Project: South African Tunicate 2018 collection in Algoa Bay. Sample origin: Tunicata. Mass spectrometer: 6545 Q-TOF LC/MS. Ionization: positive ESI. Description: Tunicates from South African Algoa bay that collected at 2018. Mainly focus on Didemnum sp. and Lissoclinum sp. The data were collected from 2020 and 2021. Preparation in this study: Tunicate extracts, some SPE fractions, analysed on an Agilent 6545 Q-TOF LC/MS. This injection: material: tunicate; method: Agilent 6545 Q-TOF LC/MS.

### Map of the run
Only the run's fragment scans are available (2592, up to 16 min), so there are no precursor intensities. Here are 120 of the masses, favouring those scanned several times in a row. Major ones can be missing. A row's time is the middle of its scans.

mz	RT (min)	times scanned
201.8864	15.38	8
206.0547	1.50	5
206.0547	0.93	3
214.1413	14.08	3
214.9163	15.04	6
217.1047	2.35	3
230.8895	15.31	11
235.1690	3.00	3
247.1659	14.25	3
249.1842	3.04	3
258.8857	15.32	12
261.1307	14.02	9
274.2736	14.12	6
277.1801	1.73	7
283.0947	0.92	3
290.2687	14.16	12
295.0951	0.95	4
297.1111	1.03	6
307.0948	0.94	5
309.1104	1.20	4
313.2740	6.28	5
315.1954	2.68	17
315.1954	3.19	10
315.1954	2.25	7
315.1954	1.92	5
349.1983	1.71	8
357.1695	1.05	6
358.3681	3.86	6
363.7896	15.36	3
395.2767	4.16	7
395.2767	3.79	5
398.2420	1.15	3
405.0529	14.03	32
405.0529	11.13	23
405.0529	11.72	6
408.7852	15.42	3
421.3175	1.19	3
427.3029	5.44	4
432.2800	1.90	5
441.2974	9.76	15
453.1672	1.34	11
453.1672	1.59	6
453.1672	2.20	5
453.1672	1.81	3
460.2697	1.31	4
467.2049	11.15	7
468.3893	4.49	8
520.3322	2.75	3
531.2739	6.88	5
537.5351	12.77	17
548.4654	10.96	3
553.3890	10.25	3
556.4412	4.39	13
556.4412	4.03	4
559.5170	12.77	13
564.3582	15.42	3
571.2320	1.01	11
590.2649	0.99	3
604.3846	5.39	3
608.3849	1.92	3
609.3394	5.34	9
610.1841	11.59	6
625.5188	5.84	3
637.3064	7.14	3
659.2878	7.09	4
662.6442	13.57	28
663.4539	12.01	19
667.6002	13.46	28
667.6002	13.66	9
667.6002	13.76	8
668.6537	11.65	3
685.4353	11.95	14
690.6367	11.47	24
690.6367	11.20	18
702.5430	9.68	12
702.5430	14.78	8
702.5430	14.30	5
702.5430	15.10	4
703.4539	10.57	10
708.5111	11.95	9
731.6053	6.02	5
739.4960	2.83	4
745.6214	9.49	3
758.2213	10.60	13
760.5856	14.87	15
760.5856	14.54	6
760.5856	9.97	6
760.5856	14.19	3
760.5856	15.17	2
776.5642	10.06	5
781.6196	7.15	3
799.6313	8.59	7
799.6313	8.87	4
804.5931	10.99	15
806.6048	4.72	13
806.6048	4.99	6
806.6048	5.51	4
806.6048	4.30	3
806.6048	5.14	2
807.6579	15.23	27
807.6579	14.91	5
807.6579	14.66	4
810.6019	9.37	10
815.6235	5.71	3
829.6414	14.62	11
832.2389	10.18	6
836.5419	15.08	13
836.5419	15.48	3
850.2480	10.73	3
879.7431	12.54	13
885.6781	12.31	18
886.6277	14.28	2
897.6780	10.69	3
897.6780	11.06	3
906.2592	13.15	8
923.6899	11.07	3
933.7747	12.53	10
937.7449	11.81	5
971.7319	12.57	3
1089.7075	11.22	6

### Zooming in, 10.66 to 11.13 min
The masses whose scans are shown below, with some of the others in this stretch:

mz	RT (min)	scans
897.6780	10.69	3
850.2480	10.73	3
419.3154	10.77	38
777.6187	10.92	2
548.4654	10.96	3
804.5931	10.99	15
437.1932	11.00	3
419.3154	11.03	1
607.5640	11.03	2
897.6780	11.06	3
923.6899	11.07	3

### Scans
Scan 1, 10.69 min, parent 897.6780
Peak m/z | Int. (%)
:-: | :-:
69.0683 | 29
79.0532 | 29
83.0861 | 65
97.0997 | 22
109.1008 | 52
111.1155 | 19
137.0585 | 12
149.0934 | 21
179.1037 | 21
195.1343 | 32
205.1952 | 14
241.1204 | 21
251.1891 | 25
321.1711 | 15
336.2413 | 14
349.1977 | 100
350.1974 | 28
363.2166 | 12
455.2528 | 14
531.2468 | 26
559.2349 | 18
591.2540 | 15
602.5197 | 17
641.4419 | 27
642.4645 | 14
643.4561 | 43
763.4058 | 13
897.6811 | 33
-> By mass alone: 109.1008 C8H13+, 83.0861 C6H11+.

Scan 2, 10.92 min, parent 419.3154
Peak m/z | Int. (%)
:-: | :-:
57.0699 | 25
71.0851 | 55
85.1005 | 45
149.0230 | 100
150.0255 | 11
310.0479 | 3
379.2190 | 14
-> Formula candidates: C26H43O4+, score 0.87. Top candidate: [M+H]+ of C26H42O4. Under C26H43O4+: assigned ions: 149.0230 C8H5O3+, 85.1005 C6H13+, 71.0851 C5H11+, 57.0699 C4H9+.

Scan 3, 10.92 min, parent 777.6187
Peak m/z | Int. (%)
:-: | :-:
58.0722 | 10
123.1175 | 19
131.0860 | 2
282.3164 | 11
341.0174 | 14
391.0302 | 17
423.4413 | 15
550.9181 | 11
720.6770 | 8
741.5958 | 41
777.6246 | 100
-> Losses from the precursor: 2 H2O to 741.5958. By mass alone: 131.0860 C10H11+, 123.1175 C9H15+.

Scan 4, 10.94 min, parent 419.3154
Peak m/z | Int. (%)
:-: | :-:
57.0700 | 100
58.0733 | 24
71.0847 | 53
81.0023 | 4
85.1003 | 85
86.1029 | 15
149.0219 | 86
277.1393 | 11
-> By mass alone: 85.1003 C6H13+, 71.0847 C5H11+, 57.0700 C4H9+.

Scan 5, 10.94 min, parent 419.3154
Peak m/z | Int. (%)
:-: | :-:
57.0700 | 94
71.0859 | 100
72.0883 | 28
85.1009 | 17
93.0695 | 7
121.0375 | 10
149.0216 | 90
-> By mass alone: 93.0695 C7H9+, 85.1009 C6H13+, 71.0859 C5H11+, 57.0700 C4H9+.

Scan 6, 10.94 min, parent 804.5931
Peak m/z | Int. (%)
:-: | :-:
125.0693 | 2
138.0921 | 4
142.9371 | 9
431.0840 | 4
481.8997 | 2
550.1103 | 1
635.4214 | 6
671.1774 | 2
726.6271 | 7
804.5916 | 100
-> Tentative composition C45H84NNaO7P+. This ion alone may not settle the call.

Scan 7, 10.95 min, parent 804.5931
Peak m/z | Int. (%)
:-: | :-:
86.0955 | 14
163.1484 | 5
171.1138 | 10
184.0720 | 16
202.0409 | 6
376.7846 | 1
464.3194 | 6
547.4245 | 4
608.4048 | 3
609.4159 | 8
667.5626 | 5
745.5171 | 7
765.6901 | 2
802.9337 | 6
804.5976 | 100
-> Losses from the precursor: C3H9N to 745.5171. By mass alone: 163.1484 C12H19+.

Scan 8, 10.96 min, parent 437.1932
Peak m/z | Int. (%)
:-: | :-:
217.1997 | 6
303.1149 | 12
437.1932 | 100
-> Tentative composition C24H30NaO6+. This scan alone may not settle the call.

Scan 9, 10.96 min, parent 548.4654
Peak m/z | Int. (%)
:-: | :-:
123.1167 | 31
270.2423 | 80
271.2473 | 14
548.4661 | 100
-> Tentative composition C32H63NNaO4+. This ion alone may not settle the call.
Peak formulas, by exact mass: 123.1167 C9H15+; 270.2423 C16H32NO2+; 548.4661 precursor

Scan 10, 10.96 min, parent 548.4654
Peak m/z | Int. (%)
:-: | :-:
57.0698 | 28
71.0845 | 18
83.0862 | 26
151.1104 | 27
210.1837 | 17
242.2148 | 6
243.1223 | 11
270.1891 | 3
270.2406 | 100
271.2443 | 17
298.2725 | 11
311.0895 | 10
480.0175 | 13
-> Tentative composition C32H63NNaO4+. This ion alone may not settle the call.

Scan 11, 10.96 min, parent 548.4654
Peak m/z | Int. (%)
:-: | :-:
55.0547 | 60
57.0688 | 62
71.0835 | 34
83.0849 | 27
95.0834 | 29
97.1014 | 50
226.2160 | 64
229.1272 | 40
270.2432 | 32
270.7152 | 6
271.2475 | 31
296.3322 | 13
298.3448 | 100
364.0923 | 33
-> Tentative composition C32H63NNaO4+. This ion alone may not settle the call.
Peak formulas, by exact mass: 55.0547 C4H7+; 83.0849 C6H11+; 97.1014 C7H13+; 226.2160 C14H28NO+; 270.2432 C16H32NO2+; 296.3322 C20H42N+

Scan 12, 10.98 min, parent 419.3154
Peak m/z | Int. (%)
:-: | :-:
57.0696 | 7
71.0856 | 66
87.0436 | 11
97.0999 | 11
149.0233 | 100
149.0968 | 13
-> [M+H]+ of C26H42O4; a weak lead is Diisononyl phthalate, CC(C)CCCCCCOC(=O)c1ccccc1C(=O)OCCCCCCC(C)C or something close to it.
Peak formulas, by exact mass: 57.0696 C4H9+; 71.0856 C5H11+; 87.0436 C4H7O2+; 149.0233 C8H5O3+; 149.0968 C10H13O+

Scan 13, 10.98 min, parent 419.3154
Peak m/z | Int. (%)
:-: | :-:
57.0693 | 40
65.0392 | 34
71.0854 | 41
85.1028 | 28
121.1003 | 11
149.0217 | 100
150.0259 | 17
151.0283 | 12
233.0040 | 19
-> Ion formula C26H43O4+; adduct and structure open. This scan alone may not settle the call. Some main peaks are unassigned, so the spectrum may be mixed.

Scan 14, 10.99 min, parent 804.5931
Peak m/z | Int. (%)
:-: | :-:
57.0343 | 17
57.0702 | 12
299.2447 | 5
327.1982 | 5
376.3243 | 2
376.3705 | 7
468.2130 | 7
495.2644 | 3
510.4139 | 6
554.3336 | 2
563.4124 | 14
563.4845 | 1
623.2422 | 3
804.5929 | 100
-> By mass alone: 57.0702 C4H9+, 57.0343 C3H5O+.

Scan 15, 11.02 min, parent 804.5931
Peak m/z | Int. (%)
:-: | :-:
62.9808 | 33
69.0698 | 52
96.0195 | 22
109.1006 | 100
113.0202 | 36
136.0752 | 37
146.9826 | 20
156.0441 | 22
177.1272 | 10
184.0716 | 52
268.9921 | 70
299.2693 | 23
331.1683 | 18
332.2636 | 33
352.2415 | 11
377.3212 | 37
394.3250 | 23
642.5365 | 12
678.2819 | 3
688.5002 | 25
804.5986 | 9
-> By mass alone: 109.1006 C8H13+, 69.0698 C5H9+.

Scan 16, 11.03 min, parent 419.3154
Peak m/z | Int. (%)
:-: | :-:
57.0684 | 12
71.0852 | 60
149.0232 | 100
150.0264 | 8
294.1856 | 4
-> [M+H]+ of C26H42O4; a weak lead is Diisononyl phthalate, CC(C)CCCCCCOC(=O)c1ccccc1C(=O)OCCCCCCC(C)C or something close to it. Likely class: Benzene and substituted derivatives.
Peak formulas, by exact mass: 71.0852 C5H11+; 149.0232 C8H5O3+

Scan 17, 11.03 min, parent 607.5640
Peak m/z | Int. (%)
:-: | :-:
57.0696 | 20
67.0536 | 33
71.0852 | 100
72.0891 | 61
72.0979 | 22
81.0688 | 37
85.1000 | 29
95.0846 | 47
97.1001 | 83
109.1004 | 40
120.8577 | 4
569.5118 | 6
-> Ion formula C39H75O4+; adduct and structure open. This scan alone may not settle the call.
Peak formulas, by exact mass: 57.0696 C4H9+; 67.0536 C5H7+; 71.0852 C5H11+; 95.0846 C7H11+; 109.1004 C8H13+

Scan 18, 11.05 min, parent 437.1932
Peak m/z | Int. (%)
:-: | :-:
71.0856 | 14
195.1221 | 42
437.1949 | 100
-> Tentative composition C24H30NaO6+. This scan alone may not settle the call.
Peak formulas, by exact mass: 71.0856 C5H11+; 195.1221 C8H19O5+; 437.1949 precursor

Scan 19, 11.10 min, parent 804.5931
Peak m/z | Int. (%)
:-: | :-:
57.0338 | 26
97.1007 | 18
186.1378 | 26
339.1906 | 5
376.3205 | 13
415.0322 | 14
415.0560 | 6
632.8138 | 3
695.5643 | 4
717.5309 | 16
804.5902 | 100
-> By mass alone: 97.1007 C7H13+, 57.0338 C3H5O+.

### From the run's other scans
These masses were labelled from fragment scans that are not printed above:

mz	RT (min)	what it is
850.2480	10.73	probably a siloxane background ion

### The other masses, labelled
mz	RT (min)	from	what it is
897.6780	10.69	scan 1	unknown
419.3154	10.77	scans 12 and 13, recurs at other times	tentatively Diisononyl phthalate or an isomer, C26H42O4 [M+H]+, usually a lab contaminant (perhaps background, or a peak's tail)
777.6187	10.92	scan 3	unknown
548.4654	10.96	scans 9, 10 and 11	tentatively C32H63NNaO4+
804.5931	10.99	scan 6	tentatively C45H84NNaO7P+
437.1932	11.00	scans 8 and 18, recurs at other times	tentatively C24H30NaO6+ (perhaps background, or a peak's tail)
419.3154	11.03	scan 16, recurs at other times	tentatively Diisononyl phthalate or an isomer, C26H42O4 [M+H]+, usually a lab contaminant (perhaps background, or a peak's tail)
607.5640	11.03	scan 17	probably C39H75O4+
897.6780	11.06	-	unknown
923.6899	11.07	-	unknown